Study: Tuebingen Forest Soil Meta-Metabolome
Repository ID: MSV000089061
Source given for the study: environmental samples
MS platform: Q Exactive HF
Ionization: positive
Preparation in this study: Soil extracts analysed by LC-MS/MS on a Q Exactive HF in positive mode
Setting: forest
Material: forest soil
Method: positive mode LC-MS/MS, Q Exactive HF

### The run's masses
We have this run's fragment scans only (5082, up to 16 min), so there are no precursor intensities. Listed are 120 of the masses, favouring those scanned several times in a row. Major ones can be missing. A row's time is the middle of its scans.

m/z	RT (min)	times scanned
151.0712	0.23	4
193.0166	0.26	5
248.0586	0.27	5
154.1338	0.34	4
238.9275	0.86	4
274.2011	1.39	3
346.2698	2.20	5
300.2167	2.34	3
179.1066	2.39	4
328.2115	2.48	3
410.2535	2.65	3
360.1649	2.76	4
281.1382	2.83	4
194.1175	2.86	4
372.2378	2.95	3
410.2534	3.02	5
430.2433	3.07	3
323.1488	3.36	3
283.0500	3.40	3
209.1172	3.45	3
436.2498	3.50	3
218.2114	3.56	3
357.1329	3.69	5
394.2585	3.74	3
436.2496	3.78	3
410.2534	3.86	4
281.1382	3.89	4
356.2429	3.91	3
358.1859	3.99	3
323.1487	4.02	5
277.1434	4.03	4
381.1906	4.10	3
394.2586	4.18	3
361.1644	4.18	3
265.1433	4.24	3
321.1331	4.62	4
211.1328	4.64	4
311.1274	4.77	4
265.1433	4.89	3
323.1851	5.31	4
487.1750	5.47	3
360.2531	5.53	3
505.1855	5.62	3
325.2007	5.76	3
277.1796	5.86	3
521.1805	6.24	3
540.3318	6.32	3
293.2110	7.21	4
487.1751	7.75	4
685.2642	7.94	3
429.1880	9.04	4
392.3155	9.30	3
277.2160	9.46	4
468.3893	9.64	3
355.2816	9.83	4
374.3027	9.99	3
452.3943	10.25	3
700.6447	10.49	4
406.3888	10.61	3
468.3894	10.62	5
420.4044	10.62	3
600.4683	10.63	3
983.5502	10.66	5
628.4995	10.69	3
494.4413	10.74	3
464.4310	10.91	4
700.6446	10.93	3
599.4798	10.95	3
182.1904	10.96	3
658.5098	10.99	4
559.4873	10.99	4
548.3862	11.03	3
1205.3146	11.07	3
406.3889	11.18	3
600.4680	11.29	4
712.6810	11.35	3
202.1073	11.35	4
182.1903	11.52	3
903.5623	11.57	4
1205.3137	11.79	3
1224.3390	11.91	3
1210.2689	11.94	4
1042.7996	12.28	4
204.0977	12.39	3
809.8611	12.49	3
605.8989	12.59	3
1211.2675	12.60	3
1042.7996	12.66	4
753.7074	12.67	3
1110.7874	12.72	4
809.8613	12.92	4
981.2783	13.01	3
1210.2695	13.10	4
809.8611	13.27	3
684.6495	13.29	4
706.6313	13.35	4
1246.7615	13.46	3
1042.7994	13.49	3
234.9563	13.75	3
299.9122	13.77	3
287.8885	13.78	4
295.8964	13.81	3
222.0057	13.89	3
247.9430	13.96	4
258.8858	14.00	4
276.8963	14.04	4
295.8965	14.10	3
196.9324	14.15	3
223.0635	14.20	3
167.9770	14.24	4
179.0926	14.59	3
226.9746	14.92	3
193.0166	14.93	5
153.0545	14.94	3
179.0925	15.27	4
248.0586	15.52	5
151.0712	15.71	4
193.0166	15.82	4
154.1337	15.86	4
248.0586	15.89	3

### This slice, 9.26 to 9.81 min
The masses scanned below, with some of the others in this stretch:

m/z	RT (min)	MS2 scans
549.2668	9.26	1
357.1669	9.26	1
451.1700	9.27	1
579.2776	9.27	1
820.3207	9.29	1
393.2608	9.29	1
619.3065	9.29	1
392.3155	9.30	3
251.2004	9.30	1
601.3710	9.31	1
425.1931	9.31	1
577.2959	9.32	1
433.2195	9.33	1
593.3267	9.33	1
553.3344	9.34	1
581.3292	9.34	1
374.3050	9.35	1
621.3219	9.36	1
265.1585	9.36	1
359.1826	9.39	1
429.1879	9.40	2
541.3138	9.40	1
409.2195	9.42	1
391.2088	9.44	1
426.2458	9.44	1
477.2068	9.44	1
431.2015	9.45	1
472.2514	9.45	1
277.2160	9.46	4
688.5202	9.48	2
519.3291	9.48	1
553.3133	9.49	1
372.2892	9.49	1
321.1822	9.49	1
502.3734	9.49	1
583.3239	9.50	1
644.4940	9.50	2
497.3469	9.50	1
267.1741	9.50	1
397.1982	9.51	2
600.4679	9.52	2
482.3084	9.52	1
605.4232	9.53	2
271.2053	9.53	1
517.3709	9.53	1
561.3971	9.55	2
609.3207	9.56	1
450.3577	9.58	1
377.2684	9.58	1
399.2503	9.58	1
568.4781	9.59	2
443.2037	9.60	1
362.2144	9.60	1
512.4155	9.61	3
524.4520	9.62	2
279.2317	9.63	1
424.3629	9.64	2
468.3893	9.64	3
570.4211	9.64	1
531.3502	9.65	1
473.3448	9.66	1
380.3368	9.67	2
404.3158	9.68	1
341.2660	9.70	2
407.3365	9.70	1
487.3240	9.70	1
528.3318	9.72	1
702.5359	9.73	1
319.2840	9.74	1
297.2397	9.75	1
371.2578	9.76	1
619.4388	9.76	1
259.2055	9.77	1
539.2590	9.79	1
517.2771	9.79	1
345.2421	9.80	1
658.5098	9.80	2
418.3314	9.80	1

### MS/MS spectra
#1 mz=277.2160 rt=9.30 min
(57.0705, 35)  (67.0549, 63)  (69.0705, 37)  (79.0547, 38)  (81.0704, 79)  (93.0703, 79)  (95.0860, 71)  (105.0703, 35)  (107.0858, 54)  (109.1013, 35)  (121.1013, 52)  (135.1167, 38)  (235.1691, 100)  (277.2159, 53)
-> Composition C18H29O2+; not identified further.
Fragment ions: 57.0705 = C4H9+; 67.0549 = C5H7+; 69.0705 = C5H9+; 79.0547 = C6H7+ (C12H22O2 lost); 81.0704 = C6H9+ (C12H20O2 lost); 93.0703 = C7H9+ (C11H20O2 lost); 95.0860 = C7H11+ (C11H18O2 lost); 105.0703 = C8H9+ (C10H20O2 lost); 107.0858 = C8H11+ (C10H18O2 lost); 109.1013 = C8H13+ (C10H16O2 lost); 135.1167 = C10H15+ (C8H14O2 lost); 235.1691 = C15H23O2+ (C3H6 lost); 277.2159 = C18H29O2+ precursor

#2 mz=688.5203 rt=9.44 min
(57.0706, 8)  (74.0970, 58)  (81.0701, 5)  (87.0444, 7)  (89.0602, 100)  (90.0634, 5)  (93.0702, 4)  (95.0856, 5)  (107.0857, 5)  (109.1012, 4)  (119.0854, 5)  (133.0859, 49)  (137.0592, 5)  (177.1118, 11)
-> Tentative composition C34H74NO12+.
Fragment ions: 57.0706 = C4H9+; 81.0701 = C6H9+; 87.0444 = C4H7O2+; 89.0602 = C4H9O2+; 93.0702 = C7H9+; 95.0856 = C7H11+; 107.0857 = C8H11+; 119.0854 = C9H11+; 137.0592 = C8H9O2+; 177.1118 = C8H17O4+

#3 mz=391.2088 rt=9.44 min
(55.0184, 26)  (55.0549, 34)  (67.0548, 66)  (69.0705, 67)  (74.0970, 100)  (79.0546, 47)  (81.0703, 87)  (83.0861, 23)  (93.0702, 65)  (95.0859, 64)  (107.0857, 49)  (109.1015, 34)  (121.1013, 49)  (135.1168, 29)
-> Tentative composition C20H32NaO6+. This spectrum alone may not be enough to confirm it.
Fragment ions: 55.0184 = C3H3O+; 55.0549 = C4H7+; 67.0548 = C5H7+; 69.0705 = C5H9+; 79.0546 = C6H7+; 81.0703 = C6H9+; 83.0861 = C6H11+; 93.0702 = C7H9+; 95.0859 = C7H11+; 107.0857 = C8H11+; 109.1015 = C8H13+; 135.1168 = C10H15+

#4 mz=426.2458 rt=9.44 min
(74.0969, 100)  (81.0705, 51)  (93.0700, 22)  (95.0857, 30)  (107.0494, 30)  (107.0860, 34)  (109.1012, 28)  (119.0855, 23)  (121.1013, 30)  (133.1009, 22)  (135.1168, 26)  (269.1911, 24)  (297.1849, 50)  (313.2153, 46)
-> Candidate ion formulas, none certain: C26H36NO2S+ 0.70. Top candidate: [M+H]+ of C26H35NO2S. Under C26H36NO2S+: fragment formulas: 297.1849 C20H25O2+, 269.1911 C19H25O+, 135.1168 C10H15+, 119.0855 C9H11+, 109.1012 C8H13+, 107.0860 C8H11+, 107.0494 C7H7O+, 95.0857 C7H11+, 93.0700 C7H9+, 81.0705 C6H9+, 74.0969 C4H12N+.

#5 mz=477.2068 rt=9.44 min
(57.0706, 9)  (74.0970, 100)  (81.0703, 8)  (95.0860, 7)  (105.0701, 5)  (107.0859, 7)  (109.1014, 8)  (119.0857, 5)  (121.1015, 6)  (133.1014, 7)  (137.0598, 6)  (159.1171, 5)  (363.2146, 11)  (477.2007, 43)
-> By mass alone: 109.1014 C8H13+, 107.0859 C8H11+, 105.0701 C8H9+, 95.0860 C7H11+, 81.0703 C6H9+, 74.0970 C4H12N+.

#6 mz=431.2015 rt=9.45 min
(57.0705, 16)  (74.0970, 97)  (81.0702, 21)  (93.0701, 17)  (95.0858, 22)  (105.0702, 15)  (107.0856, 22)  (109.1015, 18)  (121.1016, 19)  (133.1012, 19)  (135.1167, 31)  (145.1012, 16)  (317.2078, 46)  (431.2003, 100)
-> Candidate ion formulas, none certain: C19H31N2O9+ 0.10. By mass alone: 135.1167 C10H15+, 109.1015 C8H13+, 107.0856 C8H11+, 105.0702 C8H9+, 95.0858 C7H11+, 93.0701 C7H9+, 81.0702 C6H9+, 74.0970 C4H12N+.

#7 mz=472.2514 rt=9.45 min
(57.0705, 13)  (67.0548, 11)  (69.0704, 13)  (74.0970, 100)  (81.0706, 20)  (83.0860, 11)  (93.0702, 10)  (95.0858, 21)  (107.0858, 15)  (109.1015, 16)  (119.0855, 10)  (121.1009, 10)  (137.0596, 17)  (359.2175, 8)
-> By mass alone: 119.0855 C9H11+, 109.1015 C8H13+, 107.0858 C8H11+, 95.0858 C7H11+, 93.0702 C7H9+, 83.0860 C6H11+, 74.0970 C4H12N+, 69.0704 C5H9+, 67.0548 C5H7+.

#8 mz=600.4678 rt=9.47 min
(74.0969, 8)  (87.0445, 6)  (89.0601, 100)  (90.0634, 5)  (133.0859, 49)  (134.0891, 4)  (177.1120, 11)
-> Polidocanol, CCCCCCCCCCCCOCCOCCOCCOCCOCCOCCOCCOCCOCCO or a close isomer (C30H62O10, [M+NH4]+). Class: Organooxygen compounds.
Possible structures for C30H62O10 [M+NH4]+ (probability): Polidocanol, CCCCCCCCCCCCOCCOCCOCCOCCOCCOCCOCCOCCOCCO, p=0.44; not listed, p=0.56
Fragment ions: 87.0445 = C4H7O2+; 89.0601 = C4H9O2+; 177.1120 = C8H17O4+

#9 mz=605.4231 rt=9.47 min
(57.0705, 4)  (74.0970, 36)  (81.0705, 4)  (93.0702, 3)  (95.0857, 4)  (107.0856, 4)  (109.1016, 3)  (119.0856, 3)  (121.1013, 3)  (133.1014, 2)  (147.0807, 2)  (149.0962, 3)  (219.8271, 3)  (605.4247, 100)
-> Elutes with scan 8, and the two masses fit one molecule, C30H62O10, as [M+NH4]+ there and [M+Na]+ here. So this ion is probably C30H62NaO10+.

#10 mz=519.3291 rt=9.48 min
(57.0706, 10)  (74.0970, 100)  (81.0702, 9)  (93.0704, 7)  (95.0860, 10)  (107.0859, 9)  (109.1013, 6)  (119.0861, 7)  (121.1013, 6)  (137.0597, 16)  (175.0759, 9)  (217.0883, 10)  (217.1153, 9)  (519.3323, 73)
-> Tentative composition C28H48NaO7+. This ion alone may not settle the call. Much of the strong signal is not assigned to this ion.

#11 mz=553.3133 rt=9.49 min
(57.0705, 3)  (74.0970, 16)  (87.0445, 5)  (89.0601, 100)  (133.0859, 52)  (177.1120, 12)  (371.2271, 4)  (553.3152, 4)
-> Tentative composition C31H46NaO7+. This ion alone may not settle the call.
Fragment ions: 87.0445 = C4H7O2+; 553.3152 = C31H46NaO7+ precursor

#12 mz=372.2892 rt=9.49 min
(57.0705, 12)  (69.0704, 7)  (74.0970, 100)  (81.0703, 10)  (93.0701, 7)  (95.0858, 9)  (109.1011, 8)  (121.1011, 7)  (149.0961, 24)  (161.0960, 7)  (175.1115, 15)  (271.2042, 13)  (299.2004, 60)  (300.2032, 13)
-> Composition C24H38NO2+; not identified further.
Fragment ions: 57.0705 = C4H9+; 69.0704 = C5H9+; 74.0970 = C4H12N+; 81.0703 = C6H9+; 93.0701 = C7H9+; 95.0858 = C7H11+; 109.1011 = C8H13+; 161.0960 = C11H13O+; 175.1115 = C12H15O+ (C12H23NO lost); 299.2004 = C20H27O2+ (C4H11N lost)

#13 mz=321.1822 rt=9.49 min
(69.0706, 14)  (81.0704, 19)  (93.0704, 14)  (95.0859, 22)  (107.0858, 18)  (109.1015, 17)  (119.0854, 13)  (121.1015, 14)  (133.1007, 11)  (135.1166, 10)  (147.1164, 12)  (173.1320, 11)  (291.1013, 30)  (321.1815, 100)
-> By mass alone: 119.0854 C9H11+, 109.1015 C8H13+, 107.0858 C8H11+, 95.0859 C7H11+, 93.0704 C7H9+, 81.0704 C6H9+.

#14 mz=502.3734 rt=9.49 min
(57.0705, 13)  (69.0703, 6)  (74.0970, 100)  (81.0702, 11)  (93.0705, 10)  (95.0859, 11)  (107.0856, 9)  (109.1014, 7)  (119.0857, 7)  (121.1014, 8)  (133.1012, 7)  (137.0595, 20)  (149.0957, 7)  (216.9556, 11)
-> Tentative composition C27H52NO7+. This spectrum alone may not be enough to confirm it.
Fragment ions: 57.0705 = C4H9+; 69.0703 = C5H9+; 81.0702 = C6H9+; 93.0705 = C7H9+; 95.0859 = C7H11+; 107.0856 = C8H11+; 109.1014 = C8H13+; 119.0857 = C9H11+; 137.0595 = C8H9O2+

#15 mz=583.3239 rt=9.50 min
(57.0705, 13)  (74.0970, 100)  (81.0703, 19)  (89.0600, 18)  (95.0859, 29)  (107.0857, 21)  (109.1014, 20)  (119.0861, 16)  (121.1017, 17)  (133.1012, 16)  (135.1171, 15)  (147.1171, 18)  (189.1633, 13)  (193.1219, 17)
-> By mass alone: 135.1171 C10H15+, 119.0861 C9H11+, 109.1014 C8H13+, 107.0857 C8H11+, 95.0859 C7H11+, 89.0600 C4H9O2+, 81.0703 C6H9+, 74.0970 C4H12N+. Often a marker: 89.0600 (polyethylene glycol unit); isomers are possible.

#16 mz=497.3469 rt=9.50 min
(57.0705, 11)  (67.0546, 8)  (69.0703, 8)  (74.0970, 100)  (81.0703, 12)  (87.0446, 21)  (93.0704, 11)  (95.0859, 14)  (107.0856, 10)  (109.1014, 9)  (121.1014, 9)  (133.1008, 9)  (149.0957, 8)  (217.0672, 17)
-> Tentative composition C28H49O7+. This ion alone may not settle the call. Much of the strong signal is not assigned to this ion.

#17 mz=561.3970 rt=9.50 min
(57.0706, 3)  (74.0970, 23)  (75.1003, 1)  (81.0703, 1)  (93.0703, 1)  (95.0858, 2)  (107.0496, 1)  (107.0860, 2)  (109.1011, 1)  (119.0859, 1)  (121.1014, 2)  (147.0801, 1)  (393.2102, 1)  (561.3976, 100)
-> Tentative composition C28H58NaO9+. This ion alone may not settle the call.

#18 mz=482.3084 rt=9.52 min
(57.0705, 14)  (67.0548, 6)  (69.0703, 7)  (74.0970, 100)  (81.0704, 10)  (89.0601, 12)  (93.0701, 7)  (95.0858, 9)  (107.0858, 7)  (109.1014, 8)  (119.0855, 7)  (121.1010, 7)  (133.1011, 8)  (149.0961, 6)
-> Candidate ion formulas, none certain: C30H44NO2S+ 0.73. Top candidate: [M+H]+ of C30H43NO2S. Under C30H44NO2S+: assigned product ions: 119.0855 C9H11+, 109.1014 C8H13+, 107.0858 C8H11+, 95.0858 C7H11+, 93.0701 C7H9+, 81.0704 C6H9+, 74.0970 C4H12N+, 69.0703 C5H9+, 67.0548 C5H7+, 57.0705 C4H9+.

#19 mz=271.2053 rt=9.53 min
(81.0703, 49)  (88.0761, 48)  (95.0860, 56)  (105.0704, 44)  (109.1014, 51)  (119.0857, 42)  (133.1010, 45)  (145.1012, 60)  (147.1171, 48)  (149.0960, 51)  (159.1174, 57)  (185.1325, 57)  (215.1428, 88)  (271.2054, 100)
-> Neutral losses: C4H8 to 215.1428. By mass alone: 119.0857 C9H11+, 109.1014 C8H13+, 105.0704 C8H9+, 95.0860 C7H11+, 81.0703 C6H9+.

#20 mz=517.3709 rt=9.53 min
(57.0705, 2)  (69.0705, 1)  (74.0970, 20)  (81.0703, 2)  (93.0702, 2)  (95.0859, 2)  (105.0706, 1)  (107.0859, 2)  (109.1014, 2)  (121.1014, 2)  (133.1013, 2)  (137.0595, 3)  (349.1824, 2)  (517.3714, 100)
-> Tentative composition C26H54NaO8+. This ion alone may not settle the call.

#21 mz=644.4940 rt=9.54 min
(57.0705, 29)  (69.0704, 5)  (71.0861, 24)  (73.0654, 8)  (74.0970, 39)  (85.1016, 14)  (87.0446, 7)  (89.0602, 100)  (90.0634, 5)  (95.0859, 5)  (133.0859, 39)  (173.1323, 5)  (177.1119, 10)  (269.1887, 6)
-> Composition C32H70NO11+; not identified further.
Fragment ions: 57.0705 = C4H9+; 69.0704 = C5H9+; 71.0861 = C5H11+; 73.0654 = C4H9O+; 85.1016 = C6H13+; 87.0446 = C4H7O2+; 89.0602 = C4H9O2+; 95.0859 = C7H11+; 173.1323 = C13H17+; 177.1119 = C8H17O4+

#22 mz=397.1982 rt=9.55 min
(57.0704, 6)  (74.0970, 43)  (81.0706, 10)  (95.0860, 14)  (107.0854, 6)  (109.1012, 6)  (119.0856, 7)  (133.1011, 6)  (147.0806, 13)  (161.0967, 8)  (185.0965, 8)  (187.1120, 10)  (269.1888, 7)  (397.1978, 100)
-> Ion C22H30NaO5+, likely [M+Na]+ of C22H30O5; structure open.
Fragment ions: 57.0704 = C4H9+; 81.0706 = C6H9+; 95.0860 = C7H11+; 107.0854 = C8H11+; 109.1012 = C8H13+; 119.0856 = C9H11+; 161.0967 = C11H13O+; 185.0965 = C13H13O+; 187.1120 = C13H15O+; 269.1888 = C17H26NaO+ (C5H4O4 lost); 397.1978 = C22H30NaO5+ precursor

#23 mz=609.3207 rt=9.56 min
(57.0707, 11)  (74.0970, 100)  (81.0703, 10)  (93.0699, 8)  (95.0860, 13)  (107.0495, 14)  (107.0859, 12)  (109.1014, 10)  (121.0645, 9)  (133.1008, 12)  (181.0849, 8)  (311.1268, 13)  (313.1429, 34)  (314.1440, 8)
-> By mass alone: 121.0645 C8H9O+, 109.1014 C8H13+, 107.0859 C8H11+, 107.0495 C7H7O+, 95.0860 C7H11+, 93.0699 C7H9+, 81.0703 C6H9+, 74.0970 C4H12N+.

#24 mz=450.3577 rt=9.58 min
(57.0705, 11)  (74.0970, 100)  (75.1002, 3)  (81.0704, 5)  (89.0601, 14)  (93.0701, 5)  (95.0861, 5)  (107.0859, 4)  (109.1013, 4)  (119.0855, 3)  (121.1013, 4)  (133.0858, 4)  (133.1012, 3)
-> Composition C27H48NO4+; not identified further.
Fragment ions: 57.0705 = C4H9+; 81.0704 = C6H9+; 93.0701 = C7H9+; 95.0861 = C7H11+; 107.0859 = C8H11+

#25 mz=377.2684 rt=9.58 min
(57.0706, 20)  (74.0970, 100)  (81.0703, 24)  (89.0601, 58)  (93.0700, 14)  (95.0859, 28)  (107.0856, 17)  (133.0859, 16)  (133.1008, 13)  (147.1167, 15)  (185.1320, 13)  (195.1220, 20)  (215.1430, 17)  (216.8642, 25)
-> Tentative composition C23H37O4+.
Fragment ions: 57.0706 = C4H9+; 81.0703 = C6H9+; 93.0700 = C7H9+; 95.0859 = C7H11+; 107.0856 = C8H11+; 185.1320 = C14H17+ (C9H20O4 lost); 215.1430 = C15H19O+ (C8H18O3 lost)

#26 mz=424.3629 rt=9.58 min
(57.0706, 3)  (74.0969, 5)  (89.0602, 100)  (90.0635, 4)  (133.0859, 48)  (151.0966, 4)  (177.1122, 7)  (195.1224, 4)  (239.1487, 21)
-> [M+NH4]+ of C22H46O6; probably Laureth-5, CCCCCCCCCCCCOCCOCCOCCOCCOCCO or a near isomer. Class: Organooxygen compounds.
Possible structures for C22H46O6 [M+NH4]+ (probability): Laureth-5, CCCCCCCCCCCCOCCOCCOCCOCCOCCO, p=0.49; CCCCCCCCCCC(C)OCCOCCOCCOCCOCCO, p=0.17; CCCCCCCCCC(CC)OCCOCCOCCOCCOCCO, p=0.09; CCCCCCCC(CCCC)OCCOCCOCCOCCOCCO, p=0.04; not listed, p=0.21
Fragment ions: 239.1487 = C10H23O6+ (C12H27N lost)

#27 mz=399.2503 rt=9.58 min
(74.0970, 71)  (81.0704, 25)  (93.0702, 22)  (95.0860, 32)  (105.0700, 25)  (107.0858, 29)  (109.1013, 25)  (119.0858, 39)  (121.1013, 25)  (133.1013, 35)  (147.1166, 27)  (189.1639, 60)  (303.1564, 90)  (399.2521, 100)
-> Ion C23H36NaO4+, likely [M+Na]+ of C23H36O4; structure open.
Fragment ions: 81.0704 = C6H9+; 93.0702 = C7H9+; 95.0860 = C7H11+; 105.0700 = C8H9+; 107.0858 = C8H11+; 109.1013 = C8H13+; 119.0858 = C9H11+; 189.1639 = C14H21+; 303.1564 = C16H24NaO4+ (C7H12 lost); 399.2521 = C23H36NaO4+ precursor

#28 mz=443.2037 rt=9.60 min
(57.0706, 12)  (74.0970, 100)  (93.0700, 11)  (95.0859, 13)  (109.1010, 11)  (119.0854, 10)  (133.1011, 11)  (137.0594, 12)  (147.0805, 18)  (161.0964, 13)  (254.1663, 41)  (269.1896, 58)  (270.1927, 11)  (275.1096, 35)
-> By mass alone: 119.0854 C9H11+, 109.1010 C8H13+, 95.0859 C7H11+, 93.0700 C7H9+, 74.0970 C4H12N+.

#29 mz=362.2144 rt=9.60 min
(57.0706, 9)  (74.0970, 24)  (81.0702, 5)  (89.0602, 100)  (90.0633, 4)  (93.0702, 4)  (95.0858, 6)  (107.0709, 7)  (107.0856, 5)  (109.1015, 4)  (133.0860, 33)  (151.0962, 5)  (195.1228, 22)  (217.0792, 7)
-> By mass alone: 107.0709 C4H11O3+, 95.0858 C7H11+, 89.0602 C4H9O2+, 81.0702 C6H9+, 74.0970 C4H12N+. Often a marker: 89.0602 (polyethylene glycol unit); isomers are possible.

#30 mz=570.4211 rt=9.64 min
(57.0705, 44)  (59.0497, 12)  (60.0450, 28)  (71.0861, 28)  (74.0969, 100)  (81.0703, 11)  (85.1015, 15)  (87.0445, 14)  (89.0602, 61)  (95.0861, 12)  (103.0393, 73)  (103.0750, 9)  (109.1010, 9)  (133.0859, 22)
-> Composition C28H60NO10+; not identified further. Class: Carboxylic acids and derivatives.
Fragment ions: 57.0705 = C4H9+; 59.0497 = C3H7O+; 71.0861 = C5H11+; 81.0703 = C6H9+; 85.1015 = C6H13+; 87.0445 = C4H7O2+; 89.0602 = C4H9O2+; 95.0861 = C7H11+; 103.0393 = C4H7O3+; 103.0750 = C5H11O2+; 109.1010 = C8H13+

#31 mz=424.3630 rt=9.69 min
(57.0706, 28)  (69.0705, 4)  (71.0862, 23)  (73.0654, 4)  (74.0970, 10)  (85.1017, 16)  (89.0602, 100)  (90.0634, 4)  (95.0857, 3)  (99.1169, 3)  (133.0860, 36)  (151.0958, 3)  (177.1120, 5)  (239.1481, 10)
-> Tentatively Laureth-5, CCCCCCCCCCCCOCCOCCOCCOCCOCCO or a related isomer (C22H46O6, [M+NH4]+).
Fragment ions: 57.0706 = C4H9+; 71.0862 = C5H11+; 73.0654 = C4H9O+; 85.1017 = C6H13+

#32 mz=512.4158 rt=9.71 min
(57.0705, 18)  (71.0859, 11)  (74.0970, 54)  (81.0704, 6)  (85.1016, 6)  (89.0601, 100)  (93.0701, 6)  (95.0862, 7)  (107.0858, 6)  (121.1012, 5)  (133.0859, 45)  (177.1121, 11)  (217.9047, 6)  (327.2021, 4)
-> Tentative composition C26H58NO8+.
Fragment ions: 57.0705 = C4H9+; 71.0859 = C5H11+; 81.0704 = C6H9+; 85.1016 = C6H13+; 89.0601 = C4H9O2+; 93.0701 = C7H9+; 95.0862 = C7H11+; 107.0858 = C8H11+; 177.1121 = C8H17O4+; 327.2021 = C14H31O8+ (C12H27N lost)

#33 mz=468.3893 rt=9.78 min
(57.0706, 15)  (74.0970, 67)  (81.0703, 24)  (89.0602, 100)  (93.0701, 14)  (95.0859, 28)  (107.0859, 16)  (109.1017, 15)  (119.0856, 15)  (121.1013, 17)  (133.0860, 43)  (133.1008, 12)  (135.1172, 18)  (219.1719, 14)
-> Tentative composition C24H54NO7+. This scan alone may not settle the call.
Fragment ions: 57.0706 = C4H9+; 81.0703 = C6H9+; 93.0701 = C7H9+; 95.0859 = C7H11+; 107.0859 = C8H11+; 109.1017 = C8H13+; 119.0856 = C9H11+; 135.1172 = C10H15+

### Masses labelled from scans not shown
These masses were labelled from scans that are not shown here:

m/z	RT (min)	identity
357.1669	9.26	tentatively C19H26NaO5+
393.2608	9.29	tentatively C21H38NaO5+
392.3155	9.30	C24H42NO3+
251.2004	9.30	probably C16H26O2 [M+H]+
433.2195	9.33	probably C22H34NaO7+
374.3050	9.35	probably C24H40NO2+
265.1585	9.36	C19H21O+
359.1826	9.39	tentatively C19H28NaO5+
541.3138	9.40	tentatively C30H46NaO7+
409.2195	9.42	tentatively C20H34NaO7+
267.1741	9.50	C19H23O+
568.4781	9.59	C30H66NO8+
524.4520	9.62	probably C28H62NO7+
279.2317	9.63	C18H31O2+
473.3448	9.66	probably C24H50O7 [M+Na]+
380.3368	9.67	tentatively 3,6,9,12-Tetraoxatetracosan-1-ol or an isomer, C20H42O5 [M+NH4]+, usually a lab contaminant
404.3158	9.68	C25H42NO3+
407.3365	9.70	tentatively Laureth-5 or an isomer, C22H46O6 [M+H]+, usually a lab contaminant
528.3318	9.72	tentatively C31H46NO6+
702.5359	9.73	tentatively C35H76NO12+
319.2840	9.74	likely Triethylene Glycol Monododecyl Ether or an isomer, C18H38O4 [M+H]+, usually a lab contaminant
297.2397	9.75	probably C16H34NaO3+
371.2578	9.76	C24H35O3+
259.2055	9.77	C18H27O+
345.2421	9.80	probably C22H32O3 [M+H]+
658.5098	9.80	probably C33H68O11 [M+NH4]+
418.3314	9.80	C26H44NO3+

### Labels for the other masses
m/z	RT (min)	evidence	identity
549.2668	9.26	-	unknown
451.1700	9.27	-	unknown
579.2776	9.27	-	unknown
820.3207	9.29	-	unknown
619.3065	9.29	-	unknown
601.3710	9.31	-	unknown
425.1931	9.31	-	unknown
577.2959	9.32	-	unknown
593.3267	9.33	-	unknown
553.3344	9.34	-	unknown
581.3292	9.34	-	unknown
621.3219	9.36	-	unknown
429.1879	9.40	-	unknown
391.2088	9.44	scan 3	tentatively C20H32NaO6+
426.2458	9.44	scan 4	unknown
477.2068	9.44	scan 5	unknown
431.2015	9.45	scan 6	unknown
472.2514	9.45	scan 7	unknown
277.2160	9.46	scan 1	C18H29O2+
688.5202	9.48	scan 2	tentatively C34H74NO12+
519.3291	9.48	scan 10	tentatively C28H48NaO7+ (the spectrum may be mixed)
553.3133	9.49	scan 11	tentatively C31H46NaO7+
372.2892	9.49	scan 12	C24H38NO2+
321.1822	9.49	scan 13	unknown
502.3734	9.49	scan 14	tentatively C27H52NO7+
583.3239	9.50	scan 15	unknown
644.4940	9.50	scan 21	C32H70NO11+
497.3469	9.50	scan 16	tentatively C28H49O7+ (the spectrum may be mixed)
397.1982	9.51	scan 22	probably C22H30O5 [M+Na]+
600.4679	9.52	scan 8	Polidocanol or an isomer, C30H62O10 [M+NH4]+, usually a lab contaminant
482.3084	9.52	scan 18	unknown
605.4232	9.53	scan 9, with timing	probably [M+Na]+ of the molecule that gives 600.4679 (Polidocanol or an isomer), usually a lab contaminant
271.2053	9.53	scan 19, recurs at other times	unknown (perhaps background, or a peak's tail)
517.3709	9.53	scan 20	tentatively C26H54NaO8+
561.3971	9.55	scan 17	tentatively C28H58NaO9+
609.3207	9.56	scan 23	unknown
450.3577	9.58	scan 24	C27H48NO4+
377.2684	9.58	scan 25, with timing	probably [M+H]+ of the molecule that gives 399.2503 (C23H36O4)
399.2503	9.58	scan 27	probably C23H36O4 [M+Na]+
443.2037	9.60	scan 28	unknown
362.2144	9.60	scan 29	unknown
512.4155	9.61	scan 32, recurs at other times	tentatively C26H58NO8+ (perhaps background, or a peak's tail)
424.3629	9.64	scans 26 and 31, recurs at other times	likely Laureth-5 or an isomer, C22H46O6 [M+NH4]+, usually a lab contaminant (perhaps background, or a peak's tail)
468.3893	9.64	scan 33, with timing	probably [M+NH4]+ of the molecule that gives 473.3448 (C24H50O7)
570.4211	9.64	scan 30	C28H60NO10+
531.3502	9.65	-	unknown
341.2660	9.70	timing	probably [M+Na]+ of the molecule that gives 319.2840 (likely Triethylene Glycol Monododecyl Ether or an isomer), usually a lab contaminant
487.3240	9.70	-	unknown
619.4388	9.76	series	probably a PEG-type polymer or detergent, one of a series 44.026 Da apart in neutral mass
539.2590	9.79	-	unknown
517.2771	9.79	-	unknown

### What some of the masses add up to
- At 9.52 min, 2 masses probably come from one molecule, Polidocanol or an isomer (C30H62O10), usually a lab contaminant: 600.4679 [M+NH4]+ and 605.4232 [M+Na]+.
- At 9.58 min, 2 masses probably come from one molecule, C23H36O4: 399.2503 [M+Na]+ and 377.2684 [M+H]+.
- At 9.66 min, 2 masses probably come from one molecule, C24H50O7: 473.3448 [M+Na]+ and 468.3893 [M+NH4]+.
- At 9.74 min, 2 masses probably come from one molecule, likely Triethylene Glycol Monododecyl Ether or an isomer (C18H38O4), usually a lab contaminant: 319.2840 [M+H]+ and 341.2660 [M+Na]+.